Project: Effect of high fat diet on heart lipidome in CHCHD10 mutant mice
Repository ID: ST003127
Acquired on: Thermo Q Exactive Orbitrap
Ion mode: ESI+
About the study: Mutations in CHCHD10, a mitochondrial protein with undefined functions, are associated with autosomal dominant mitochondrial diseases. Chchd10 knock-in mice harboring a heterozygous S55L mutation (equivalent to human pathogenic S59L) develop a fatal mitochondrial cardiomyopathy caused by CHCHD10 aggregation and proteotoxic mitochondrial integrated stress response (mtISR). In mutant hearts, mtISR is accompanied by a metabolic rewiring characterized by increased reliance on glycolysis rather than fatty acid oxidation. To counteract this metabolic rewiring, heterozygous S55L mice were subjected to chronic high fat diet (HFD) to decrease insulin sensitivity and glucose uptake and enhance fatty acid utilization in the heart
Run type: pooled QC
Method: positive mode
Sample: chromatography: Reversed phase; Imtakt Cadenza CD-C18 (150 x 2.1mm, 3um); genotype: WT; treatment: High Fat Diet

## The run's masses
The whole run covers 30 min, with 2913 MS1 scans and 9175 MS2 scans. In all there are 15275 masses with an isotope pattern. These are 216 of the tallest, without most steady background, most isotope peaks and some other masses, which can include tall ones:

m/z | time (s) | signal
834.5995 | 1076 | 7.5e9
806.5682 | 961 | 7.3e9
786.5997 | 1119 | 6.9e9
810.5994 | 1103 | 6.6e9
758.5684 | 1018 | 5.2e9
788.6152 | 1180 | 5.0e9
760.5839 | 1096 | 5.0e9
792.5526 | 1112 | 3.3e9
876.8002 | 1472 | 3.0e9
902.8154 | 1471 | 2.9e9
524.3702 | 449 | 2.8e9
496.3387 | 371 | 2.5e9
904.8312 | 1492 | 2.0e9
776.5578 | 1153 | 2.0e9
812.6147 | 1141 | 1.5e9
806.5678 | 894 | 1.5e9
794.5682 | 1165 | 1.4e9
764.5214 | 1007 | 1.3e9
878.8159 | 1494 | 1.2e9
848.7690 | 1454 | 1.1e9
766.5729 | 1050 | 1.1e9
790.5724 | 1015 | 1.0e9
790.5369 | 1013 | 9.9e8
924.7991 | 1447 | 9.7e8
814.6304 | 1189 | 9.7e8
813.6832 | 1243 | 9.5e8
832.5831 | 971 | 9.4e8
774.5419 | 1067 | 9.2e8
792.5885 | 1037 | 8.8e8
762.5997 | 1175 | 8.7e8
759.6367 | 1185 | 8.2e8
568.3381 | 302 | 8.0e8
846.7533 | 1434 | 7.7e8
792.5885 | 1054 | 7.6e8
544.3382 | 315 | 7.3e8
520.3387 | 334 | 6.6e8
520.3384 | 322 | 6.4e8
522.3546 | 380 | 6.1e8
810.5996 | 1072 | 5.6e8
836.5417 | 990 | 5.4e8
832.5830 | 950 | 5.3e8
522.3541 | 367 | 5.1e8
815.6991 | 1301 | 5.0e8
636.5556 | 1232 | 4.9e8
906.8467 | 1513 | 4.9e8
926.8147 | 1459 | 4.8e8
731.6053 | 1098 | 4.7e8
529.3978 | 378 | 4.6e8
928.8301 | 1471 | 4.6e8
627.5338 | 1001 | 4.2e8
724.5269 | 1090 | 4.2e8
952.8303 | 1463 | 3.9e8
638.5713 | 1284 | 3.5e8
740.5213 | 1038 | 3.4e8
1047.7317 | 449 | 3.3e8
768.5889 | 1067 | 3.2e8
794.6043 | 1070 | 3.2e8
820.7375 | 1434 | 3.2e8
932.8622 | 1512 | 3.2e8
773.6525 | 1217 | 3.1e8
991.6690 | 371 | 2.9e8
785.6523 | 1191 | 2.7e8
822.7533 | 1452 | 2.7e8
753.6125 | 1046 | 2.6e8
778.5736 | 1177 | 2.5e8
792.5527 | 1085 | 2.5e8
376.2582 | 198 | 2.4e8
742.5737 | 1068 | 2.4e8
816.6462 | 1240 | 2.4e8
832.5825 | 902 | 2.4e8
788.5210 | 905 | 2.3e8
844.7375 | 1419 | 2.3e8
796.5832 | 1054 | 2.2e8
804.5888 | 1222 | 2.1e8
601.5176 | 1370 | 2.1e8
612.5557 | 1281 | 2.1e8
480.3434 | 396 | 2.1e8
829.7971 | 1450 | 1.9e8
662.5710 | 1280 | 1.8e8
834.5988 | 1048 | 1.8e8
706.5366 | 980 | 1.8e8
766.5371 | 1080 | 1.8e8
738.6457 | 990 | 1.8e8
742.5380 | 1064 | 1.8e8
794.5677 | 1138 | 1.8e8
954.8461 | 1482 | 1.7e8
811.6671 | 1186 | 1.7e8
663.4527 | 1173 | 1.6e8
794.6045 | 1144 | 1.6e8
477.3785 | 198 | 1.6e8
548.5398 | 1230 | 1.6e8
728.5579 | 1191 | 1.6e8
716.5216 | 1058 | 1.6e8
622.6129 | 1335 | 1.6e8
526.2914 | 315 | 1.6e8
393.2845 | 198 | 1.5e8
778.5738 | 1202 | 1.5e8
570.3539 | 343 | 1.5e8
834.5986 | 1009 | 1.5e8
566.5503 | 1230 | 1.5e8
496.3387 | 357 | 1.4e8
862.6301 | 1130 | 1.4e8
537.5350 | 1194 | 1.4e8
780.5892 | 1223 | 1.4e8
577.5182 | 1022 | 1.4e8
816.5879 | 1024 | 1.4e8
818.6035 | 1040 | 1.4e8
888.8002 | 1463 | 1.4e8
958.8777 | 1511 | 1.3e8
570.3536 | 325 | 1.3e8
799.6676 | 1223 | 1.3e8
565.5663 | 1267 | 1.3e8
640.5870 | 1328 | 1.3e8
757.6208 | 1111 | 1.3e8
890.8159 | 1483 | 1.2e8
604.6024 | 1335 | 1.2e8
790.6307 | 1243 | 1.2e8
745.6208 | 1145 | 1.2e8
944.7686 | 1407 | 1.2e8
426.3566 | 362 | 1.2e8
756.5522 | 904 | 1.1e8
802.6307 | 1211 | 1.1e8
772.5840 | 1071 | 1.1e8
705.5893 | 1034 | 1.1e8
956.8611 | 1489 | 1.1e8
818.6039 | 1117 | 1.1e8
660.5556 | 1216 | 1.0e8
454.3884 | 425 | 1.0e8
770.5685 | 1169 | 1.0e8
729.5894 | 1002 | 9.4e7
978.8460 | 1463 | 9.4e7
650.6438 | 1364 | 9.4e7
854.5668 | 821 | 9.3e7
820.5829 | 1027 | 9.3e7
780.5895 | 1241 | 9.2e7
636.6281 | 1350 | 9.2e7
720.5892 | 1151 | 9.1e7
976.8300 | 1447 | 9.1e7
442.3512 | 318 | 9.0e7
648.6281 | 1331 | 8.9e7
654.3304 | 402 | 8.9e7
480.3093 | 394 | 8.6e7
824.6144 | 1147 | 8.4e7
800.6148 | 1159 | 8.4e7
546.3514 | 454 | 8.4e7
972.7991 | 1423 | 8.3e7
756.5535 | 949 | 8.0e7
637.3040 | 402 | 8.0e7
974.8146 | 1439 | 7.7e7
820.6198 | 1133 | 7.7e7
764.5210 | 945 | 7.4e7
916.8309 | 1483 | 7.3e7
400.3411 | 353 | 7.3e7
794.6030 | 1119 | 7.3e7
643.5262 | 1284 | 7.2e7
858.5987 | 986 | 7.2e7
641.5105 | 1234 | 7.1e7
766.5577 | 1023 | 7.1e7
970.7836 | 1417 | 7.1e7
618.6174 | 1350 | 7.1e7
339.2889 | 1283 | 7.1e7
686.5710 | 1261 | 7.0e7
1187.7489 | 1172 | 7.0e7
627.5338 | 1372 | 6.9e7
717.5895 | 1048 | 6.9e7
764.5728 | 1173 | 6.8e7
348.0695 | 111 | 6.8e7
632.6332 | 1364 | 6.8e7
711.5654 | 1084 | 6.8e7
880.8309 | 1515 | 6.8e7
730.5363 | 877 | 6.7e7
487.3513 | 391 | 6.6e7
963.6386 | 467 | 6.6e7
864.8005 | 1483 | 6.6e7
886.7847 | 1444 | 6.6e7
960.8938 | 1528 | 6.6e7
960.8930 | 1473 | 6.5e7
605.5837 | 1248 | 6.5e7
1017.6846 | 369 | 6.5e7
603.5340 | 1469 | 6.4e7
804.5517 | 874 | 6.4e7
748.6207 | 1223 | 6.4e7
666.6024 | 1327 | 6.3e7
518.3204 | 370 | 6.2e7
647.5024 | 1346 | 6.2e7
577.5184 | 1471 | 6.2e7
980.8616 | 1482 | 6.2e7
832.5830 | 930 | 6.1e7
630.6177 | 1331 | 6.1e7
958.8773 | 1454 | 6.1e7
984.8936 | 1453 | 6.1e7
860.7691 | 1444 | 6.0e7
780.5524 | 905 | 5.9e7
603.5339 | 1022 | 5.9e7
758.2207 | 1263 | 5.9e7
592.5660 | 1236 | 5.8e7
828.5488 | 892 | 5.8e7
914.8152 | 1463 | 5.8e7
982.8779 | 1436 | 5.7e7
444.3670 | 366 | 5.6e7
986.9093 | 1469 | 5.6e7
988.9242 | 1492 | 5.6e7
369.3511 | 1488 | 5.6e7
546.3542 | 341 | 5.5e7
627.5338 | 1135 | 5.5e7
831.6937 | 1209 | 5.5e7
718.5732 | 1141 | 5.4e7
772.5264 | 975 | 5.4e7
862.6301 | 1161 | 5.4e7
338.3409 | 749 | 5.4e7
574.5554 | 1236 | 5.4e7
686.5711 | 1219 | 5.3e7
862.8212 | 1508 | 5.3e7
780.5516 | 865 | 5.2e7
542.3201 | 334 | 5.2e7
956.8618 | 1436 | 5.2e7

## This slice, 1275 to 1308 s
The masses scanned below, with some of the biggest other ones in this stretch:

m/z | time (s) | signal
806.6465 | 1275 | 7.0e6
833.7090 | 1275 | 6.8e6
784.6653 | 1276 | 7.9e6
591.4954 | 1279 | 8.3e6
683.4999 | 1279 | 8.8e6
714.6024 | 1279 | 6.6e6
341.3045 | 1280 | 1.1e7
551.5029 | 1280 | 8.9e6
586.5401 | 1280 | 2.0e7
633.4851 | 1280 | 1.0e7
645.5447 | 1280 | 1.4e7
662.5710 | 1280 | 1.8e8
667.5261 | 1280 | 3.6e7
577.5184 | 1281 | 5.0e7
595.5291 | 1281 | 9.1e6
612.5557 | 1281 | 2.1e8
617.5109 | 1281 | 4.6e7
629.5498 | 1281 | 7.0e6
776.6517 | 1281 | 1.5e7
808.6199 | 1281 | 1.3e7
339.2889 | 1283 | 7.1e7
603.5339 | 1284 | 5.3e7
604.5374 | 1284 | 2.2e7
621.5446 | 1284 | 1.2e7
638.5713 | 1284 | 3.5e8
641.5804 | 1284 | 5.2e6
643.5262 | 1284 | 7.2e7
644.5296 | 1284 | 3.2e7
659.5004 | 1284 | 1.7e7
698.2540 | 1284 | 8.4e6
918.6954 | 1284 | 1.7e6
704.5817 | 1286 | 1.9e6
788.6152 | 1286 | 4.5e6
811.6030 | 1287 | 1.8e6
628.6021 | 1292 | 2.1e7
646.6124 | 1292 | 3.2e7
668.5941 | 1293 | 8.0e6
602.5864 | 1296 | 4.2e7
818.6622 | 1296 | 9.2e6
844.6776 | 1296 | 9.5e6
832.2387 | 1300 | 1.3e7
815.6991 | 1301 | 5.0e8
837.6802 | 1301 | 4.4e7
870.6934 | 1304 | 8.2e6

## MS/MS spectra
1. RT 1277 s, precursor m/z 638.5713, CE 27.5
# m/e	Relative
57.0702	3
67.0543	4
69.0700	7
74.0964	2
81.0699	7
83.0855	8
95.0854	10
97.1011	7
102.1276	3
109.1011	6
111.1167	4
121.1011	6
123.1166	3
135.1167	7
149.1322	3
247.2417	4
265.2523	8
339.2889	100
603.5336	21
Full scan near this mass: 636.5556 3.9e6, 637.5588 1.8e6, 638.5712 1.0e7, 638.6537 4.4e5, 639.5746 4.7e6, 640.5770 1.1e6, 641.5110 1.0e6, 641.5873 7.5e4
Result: Level 3: DG 18:1_18:1 | C39H72O5 | [M+NH4]+.
Fragment ions:
- 69.0700 C5H9+
- 81.0699 C6H9+
- 83.0855 C6H11+
- 95.0854 C7H11+
- 97.1011 C7H13+
- 109.1011 C8H13+
- 121.1011 C9H13+
- 135.1167 C10H15+
- 265.2523 C18H33O+
- 339.2889 C21H39O3+
- 603.5336 C39H71O4+ (H2O + NH3 lost)

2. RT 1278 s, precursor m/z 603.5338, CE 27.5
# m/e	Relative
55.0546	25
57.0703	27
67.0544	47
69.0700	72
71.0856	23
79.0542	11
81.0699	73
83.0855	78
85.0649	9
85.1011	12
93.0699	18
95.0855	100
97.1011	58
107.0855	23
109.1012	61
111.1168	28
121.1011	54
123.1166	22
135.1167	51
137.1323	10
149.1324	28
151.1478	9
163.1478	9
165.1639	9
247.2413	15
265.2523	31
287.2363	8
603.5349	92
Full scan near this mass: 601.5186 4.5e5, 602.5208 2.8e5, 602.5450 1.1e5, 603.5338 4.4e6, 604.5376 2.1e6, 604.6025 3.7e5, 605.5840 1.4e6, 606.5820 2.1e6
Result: Composition C39H71O4+; not identified further. (p = 1.00). Likely class: Glycerolipids.
Fragment ions:
- 55.0546 C4H7+
- 57.0703 C4H9+
- 67.0544 C5H7+
- 69.0700 C5H9+
- 71.0856 C5H11+
- 79.0542 C6H7+
- 81.0699 C6H9+
- 83.0855 C6H11+
- 85.0649 C5H9O+
- 85.1011 C6H13+
- 93.0699 C7H9+
- 95.0855 C7H11+
- 97.1011 C7H13+
- 107.0855 C8H11+
- 109.1012 C8H13+
- 111.1168 C8H15+
- 121.1011 C9H13+
- 123.1166 C9H15+
- 135.1167 C10H15+
- 137.1323 C10H17+
- 149.1324 C11H17+
- 151.1478 C11H19+
- 163.1478 C12H19+
- 165.1639 C12H21+
- 247.2413 C18H31+
- 265.2523 C18H33O+
- 287.2363 C20H31O+
- 603.5349 C39H71O4+ precursor

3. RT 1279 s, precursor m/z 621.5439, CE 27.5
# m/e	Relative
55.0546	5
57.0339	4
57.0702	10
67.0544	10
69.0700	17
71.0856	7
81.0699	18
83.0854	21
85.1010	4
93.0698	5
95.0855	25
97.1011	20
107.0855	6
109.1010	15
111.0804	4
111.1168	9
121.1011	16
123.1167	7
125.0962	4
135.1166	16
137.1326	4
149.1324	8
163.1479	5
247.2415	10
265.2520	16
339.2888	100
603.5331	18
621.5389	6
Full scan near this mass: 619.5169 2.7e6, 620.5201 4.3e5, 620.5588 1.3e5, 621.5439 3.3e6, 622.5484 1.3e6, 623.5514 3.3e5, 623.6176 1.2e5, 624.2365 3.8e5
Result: Appears at about the same time as scan 1, and together they fit one molecule, C39H72O5, as [M+NH4]+ there and [M+H]+ here. The ion is then C39H73O5+.
Fragment ions:
- 55.0546 C4H7+
- 57.0339 C3H5O+
- 57.0702 C4H9+
- 67.0544 C5H7+
- 69.0700 C5H9+
- 71.0856 C5H11+
- 81.0699 C6H9+
- 83.0854 C6H11+
- 85.1010 C6H13+
- 93.0698 C7H9+
- 95.0855 C7H11+
- 97.1011 C7H13+
- 107.0855 C8H11+
- 109.1010 C8H13+
- 111.1168 C8H15+
- 121.1011 C9H13+
- 123.1167 C9H15+
- 135.1166 C10H15+
- 149.1324 C11H17+
- 163.1479 C12H19+
- 247.2415 C18H31+
- 265.2520 C18H33O+
- 339.2888 C21H39O3+
- 603.5331 C39H71O4+ (H2O lost)
- 621.5389 C39H73O5+ precursor

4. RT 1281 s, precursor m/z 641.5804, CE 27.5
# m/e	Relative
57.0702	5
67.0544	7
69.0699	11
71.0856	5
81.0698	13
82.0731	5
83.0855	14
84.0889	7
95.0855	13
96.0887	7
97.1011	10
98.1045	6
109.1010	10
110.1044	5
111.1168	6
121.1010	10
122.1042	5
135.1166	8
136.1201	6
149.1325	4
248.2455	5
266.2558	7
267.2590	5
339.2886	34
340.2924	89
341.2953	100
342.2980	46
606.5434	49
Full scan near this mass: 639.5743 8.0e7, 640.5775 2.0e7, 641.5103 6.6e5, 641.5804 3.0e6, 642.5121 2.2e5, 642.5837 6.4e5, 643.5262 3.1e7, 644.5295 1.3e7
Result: Losses from the precursor: H2O + NH3 to 606.5434. By mass alone: 135.1166 C10H15+, 121.1010 C9H13+, 111.1168 C8H15+, 109.1010 C8H13+, 97.1011 C7H13+, 95.0855 C7H11+, 83.0855 C6H11+, 81.0698 C6H9+, 71.0856 C5H11+, 69.0699 C5H9+, 67.0544 C5H7+.

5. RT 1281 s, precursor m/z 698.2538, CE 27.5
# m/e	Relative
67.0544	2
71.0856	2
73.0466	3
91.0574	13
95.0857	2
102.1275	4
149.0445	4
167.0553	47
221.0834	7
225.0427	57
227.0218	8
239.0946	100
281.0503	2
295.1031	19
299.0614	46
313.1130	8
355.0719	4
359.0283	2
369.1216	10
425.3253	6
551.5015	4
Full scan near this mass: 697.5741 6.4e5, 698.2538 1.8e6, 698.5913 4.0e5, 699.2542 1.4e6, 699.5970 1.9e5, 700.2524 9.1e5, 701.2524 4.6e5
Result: Reads as siloxane background ion. (p = 0.95)

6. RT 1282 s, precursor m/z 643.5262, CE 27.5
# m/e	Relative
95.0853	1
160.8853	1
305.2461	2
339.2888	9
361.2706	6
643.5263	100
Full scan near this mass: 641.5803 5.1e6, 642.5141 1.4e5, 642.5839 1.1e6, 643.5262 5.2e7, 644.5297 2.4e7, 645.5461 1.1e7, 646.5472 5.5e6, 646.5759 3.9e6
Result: Appears at about the same time as scan 1, and the two masses fit one molecule, C39H72O5, as [M+NH4]+ there and [M+Na]+ here. The ion is then C39H72NaO5+.
Fragment ions:
- 95.0853 C7H11+
- 339.2888 C21H39O3+
- 361.2706 C21H38NaO3+
- 643.5263 C39H72NaO5+ precursor

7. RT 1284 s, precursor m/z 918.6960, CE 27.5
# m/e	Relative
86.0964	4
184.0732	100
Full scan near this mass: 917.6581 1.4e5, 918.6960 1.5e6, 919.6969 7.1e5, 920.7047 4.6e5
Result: Likely formula C54H96NO8P ([M+H]+, ion C54H97NO8P+). (p = 1.00) Likely class: Glycerophospholipids.

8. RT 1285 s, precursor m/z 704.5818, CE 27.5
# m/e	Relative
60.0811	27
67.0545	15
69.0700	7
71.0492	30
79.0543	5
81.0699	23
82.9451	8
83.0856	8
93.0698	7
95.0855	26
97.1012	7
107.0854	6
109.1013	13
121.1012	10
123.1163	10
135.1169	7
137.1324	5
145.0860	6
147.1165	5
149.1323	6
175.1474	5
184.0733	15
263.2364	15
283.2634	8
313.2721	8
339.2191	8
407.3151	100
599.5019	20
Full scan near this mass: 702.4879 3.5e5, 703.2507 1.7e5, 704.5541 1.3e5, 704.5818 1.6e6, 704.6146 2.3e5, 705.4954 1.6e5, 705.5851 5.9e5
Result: Composition C43H78NO6+; not identified further. (p = 0.99). Likely class: Glycerolipids.
Fragment ions:
- 67.0545 C5H7+
- 69.0700 C5H9+
- 71.0492 C4H7O+
- 79.0543 C6H7+
- 81.0699 C6H9+
- 83.0856 C6H11+
- 93.0698 C7H9+
- 95.0855 C7H11+
- 97.1012 C7H13+
- 107.0854 C8H11+
- 109.1013 C8H13+
- 121.1012 C9H13+
- 123.1163 C9H15+
- 135.1169 C10H15+
- 137.1324 C10H17+
- 145.0860 C7H13O3+
- 147.1165 C11H15+
- 149.1323 C11H17+
- 175.1474 C13H19+
- 263.2364 C18H31O+
- 283.2634 C18H35O2+
- 407.3151 C25H43O4+
- 599.5019 C39H67O4+

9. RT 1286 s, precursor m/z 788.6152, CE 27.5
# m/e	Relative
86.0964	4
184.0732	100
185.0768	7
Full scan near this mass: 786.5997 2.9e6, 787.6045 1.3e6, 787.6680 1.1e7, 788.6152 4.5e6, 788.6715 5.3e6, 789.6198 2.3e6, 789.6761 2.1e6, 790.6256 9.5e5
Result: Likely formula C44H86NO8P ([M+H]+, ion C44H87NO8P+). (p = 0.99) Likely class: Glycerophospholipids.

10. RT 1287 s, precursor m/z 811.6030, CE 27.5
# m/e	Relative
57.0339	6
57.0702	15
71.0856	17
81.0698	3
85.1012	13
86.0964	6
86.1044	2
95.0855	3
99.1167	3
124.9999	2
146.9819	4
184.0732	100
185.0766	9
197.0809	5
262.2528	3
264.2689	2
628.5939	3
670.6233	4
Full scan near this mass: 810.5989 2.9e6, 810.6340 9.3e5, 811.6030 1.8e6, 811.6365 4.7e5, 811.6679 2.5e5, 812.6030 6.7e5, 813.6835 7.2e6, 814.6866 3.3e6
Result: By mass alone: 86.0964 C5H12N+, 85.1012 C6H13+, 71.0856 C5H11+, 57.0702 C4H9+, 57.0339 C3H5O+.

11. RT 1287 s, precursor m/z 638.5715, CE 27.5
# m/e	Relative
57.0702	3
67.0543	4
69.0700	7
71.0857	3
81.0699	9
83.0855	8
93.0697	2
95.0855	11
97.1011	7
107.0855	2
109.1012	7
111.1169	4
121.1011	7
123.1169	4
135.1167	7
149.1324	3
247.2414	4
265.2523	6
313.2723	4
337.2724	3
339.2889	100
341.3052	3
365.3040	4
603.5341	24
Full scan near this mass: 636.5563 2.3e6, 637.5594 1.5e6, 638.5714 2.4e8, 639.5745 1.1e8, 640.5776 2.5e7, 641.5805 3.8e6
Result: The fragments point to diacylglycerol: DG 18:1_18:1, C39H72O5, [M+NH4]+. Chain lengths come from the fragments; sn-positions and double-bond positions are open.
Fragment ions:
- 67.0543 C5H7+
- 69.0700 C5H9+
- 81.0699 C6H9+
- 83.0855 C6H11+
- 95.0855 C7H11+
- 97.1011 C7H13+
- 109.1012 C8H13+
- 121.1011 C9H13+
- 135.1167 C10H15+
- 265.2523 C18H33O+
- 313.2723 C19H37O3+
- 339.2889 C21H39O3+
- 365.3040 C23H41O3+
- 603.5341 C39H71O4+ (H2O + NH3 lost)

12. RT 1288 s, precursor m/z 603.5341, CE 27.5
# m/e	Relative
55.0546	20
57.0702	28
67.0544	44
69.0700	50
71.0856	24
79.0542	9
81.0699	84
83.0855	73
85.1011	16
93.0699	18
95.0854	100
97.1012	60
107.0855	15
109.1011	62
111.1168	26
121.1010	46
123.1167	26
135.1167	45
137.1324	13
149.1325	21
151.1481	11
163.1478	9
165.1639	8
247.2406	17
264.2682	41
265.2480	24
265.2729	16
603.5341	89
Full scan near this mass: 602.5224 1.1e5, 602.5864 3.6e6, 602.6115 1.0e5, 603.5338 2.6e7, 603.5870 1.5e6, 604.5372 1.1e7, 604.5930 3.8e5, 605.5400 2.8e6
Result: Likely formula C39H72O5 ([M+H-H2O]+, ion C39H71O4+). (p = 0.94). Likely class: Glycerolipids.
Fragment ions:
- 55.0546 C4H7+
- 57.0702 C4H9+
- 67.0544 C5H7+
- 69.0700 C5H9+
- 71.0856 C5H11+
- 79.0542 C6H7+
- 81.0699 C6H9+
- 83.0855 C6H11+
- 85.1011 C6H13+
- 93.0699 C7H9+
- 95.0854 C7H11+
- 97.1012 C7H13+
- 107.0855 C8H11+
- 109.1011 C8H13+
- 111.1168 C8H15+
- 121.1010 C9H13+
- 123.1167 C9H15+
- 135.1167 C10H15+
- 137.1324 C10H17+
- 149.1325 C11H17+
- 151.1481 C11H19+
- 163.1478 C12H19+
- 165.1639 C12H21+
- 603.5341 C39H71O4+ precursor

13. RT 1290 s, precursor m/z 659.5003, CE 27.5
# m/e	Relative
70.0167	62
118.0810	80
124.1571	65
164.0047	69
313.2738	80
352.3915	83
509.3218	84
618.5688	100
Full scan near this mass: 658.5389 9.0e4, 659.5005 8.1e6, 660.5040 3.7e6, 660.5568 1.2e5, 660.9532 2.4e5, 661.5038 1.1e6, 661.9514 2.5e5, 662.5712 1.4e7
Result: This mass peaks at the same time as that of scan 1, and the two masses fit one molecule, C39H72O5, as [M+NH4]+ there and [M+K]+ here. The ion is then C39H72KO5+.

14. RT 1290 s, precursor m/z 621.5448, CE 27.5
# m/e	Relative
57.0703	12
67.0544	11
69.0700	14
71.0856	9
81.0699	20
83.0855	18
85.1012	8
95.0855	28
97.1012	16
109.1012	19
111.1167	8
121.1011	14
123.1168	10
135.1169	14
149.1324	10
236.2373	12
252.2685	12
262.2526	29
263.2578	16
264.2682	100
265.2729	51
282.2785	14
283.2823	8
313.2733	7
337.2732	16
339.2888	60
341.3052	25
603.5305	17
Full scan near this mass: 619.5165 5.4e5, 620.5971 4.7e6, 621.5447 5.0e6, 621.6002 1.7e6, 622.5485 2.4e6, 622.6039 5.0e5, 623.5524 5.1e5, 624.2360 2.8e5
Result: This mass peaks at the same time as that of scan 1, and the two masses fit one molecule, C39H72O5, as [M+NH4]+ there and [M+H]+ here. That would make the ion C39H73O5+.
Fragment ions:
- 57.0703 C4H9+
- 67.0544 C5H7+
- 69.0700 C5H9+
- 71.0856 C5H11+
- 81.0699 C6H9+
- 83.0855 C6H11+
- 85.1012 C6H13+
- 95.0855 C7H11+
- 97.1012 C7H13+
- 109.1012 C8H13+
- 111.1167 C8H15+
- 121.1011 C9H13+
- 123.1168 C9H15+
- 135.1169 C10H15+
- 149.1324 C11H17+
- 313.2733 C19H37O3+
- 337.2732 C21H37O3+
- 339.2888 C21H39O3+
- 341.3052 C21H41O3+

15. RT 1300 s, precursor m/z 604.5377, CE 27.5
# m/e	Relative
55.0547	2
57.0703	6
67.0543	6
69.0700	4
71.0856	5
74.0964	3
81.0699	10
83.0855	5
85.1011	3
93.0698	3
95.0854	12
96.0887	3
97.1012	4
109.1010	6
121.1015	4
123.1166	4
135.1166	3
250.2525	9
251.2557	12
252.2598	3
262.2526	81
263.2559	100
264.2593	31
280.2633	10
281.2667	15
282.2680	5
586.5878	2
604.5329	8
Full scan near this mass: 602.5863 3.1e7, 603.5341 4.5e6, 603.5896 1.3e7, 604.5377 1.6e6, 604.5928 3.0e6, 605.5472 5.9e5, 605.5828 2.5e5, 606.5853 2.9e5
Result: By mass alone: 109.1010 C8H13+, 95.0854 C7H11+, 83.0855 C6H11+, 81.0699 C6H9+, 67.0543 C5H7+, 57.0703 C4H9+. The spectrum may be mixed.

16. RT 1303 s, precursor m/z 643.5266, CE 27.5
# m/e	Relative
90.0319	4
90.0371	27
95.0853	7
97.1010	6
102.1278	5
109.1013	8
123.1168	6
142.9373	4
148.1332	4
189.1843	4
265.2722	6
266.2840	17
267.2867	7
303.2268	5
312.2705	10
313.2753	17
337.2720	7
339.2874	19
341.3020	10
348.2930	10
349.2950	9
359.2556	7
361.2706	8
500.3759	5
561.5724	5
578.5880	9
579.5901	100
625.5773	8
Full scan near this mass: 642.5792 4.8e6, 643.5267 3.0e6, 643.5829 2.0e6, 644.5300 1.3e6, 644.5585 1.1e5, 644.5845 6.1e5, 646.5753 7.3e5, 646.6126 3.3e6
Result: This mass peaks at the same time as that of scan 1, and the two masses fit one molecule, C39H72O5, as [M+NH4]+ there and [M+Na]+ here. That would make the ion C39H72NaO5+.

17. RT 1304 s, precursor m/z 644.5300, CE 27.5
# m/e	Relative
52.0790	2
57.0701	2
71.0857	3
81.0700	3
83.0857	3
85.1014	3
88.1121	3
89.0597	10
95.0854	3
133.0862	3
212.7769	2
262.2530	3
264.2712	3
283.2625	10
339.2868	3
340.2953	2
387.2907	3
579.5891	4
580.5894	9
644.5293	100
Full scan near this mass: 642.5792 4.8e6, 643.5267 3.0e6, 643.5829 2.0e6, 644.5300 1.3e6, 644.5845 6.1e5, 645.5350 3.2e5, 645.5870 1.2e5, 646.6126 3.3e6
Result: Best ion formula, uncertain: C39H72NaO5+.

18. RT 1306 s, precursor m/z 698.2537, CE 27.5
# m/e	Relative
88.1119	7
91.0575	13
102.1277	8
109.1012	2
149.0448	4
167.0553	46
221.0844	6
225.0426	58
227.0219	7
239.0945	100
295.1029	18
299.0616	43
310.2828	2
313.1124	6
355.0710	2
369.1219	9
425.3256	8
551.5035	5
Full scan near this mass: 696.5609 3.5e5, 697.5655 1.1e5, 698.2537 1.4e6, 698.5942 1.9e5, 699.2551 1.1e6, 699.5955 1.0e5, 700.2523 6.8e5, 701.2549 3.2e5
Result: Reads as siloxane background ion. (p = 0.95)

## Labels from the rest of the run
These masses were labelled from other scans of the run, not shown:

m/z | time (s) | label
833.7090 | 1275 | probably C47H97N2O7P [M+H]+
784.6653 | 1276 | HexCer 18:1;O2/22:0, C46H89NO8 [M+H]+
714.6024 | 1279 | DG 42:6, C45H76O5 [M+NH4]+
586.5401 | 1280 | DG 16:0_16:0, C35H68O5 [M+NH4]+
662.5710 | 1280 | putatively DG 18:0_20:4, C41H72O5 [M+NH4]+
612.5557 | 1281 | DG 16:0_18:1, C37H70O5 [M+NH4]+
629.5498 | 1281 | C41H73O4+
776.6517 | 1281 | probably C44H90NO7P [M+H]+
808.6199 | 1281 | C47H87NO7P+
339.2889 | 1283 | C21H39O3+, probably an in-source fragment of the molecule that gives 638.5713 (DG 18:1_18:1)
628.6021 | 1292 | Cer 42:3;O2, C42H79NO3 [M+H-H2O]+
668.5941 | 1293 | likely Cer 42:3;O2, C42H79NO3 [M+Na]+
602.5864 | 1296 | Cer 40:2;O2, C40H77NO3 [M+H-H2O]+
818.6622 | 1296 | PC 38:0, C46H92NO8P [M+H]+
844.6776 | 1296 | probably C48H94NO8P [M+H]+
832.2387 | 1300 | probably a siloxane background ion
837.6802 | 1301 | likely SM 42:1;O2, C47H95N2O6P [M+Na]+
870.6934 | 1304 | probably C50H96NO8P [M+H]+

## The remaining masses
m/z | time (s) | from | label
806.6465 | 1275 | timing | probably [M+Na]+ of the molecule that gives 784.6653 (HexCer 18:1;O2/22:0)
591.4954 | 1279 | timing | probably [M+Na]+ of the molecule that gives 586.5401 (DG 16:0_16:0)
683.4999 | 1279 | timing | probably [M+K]+ of the molecule that gives 662.5710 (putatively DG 18:0_20:4)
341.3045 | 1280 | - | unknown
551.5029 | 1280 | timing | probably [M+H-H2O]+ of the molecule that gives 586.5401 (DG 16:0_16:0)
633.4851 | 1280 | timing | probably [M+K]+ of the molecule that gives 612.5557 (DG 16:0_18:1)
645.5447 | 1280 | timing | probably [M+H]+ of the molecule that gives 662.5710 (putatively DG 18:0_20:4)
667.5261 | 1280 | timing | probably [M+Na]+ of the molecule that gives 662.5710 (putatively DG 18:0_20:4)
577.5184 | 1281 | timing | probably [M+H-H2O]+ of the molecule that gives 612.5557 (DG 16:0_18:1)
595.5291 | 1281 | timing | probably [M+H]+ of the molecule that gives 612.5557 (DG 16:0_18:1)
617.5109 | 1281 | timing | probably [M+Na]+ of the molecule that gives 612.5557 (DG 16:0_18:1)
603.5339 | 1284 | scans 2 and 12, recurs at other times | probably C39H72O5 [M+H-H2O]+ (perhaps background, or a peak's tail)
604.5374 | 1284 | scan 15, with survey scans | probably an isotope peak of 603.5339
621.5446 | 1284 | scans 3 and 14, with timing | probably [M+H]+ of the molecule that gives 638.5713 (DG 18:1_18:1)
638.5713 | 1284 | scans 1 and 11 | DG 18:1_18:1, C39H72O5 [M+NH4]+
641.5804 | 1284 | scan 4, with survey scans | probably an isotope peak of 638.5713
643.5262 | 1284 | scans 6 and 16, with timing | probably [M+Na]+ of the molecule that gives 638.5713 (DG 18:1_18:1)
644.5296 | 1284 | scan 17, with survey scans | probably an isotope peak of 643.5262
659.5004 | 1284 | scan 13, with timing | probably [M+K]+ of the molecule that gives 638.5713 (DG 18:1_18:1)
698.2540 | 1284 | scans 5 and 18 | probably a siloxane background ion
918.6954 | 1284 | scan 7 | probably C54H96NO8P [M+H]+
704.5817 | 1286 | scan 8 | C43H78NO6+
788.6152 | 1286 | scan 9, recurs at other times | probably C44H86NO8P [M+H]+ (perhaps background, or a peak's tail)
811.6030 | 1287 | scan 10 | unknown
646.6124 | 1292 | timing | probably [M+H]+ of the molecule that gives 668.5941 (likely Cer 42:3;O2)
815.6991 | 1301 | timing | probably [M+H]+ of the molecule that gives 837.6802 (likely SM 42:1;O2)

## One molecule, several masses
- At 1276 s, 2 masses probably come from one molecule, HexCer 18:1;O2/22:0 (C46H89NO8): 784.6653 [M+H]+ and 806.6465 [M+Na]+.
- At 1280 s, 4 masses probably come from one molecule, putatively DG 18:0_20:4 (C41H72O5): 662.5710 [M+NH4]+, 645.5447 [M+H]+, 667.5261 [M+Na]+ and 683.4999 [M+K]+.
- At 1280 s, 3 masses probably come from one molecule, DG 16:0_16:0 (C35H68O5): 586.5401 [M+NH4]+, 591.4954 [M+Na]+ and 551.5029 [M+H-H2O]+.
- At 1281 s, 5 masses probably come from one molecule, DG 16:0_18:1 (C37H70O5): 612.5557 [M+NH4]+, 595.5291 [M+H]+, 617.5109 [M+Na]+, 633.4851 [M+K]+ and 577.5184 [M+H-H2O]+.
- At 1284 s, 5 masses probably come from one molecule, DG 18:1_18:1 (C39H72O5): 638.5713 [M+NH4]+, 621.5446 [M+H]+, 643.5262 [M+Na]+, 659.5004 [M+K]+ and 339.2889 fragment.
- At 1293 s, 2 masses probably come from one molecule, likely Cer 42:3;O2 (C42H79NO3): 668.5941 [M+Na]+ and 646.6124 [M+H]+.
- At 1301 s, 2 masses probably come from one molecule, likely SM 42:1;O2 (C47H95N2O6P): 837.6802 [M+Na]+ and 815.6991 [M+H]+.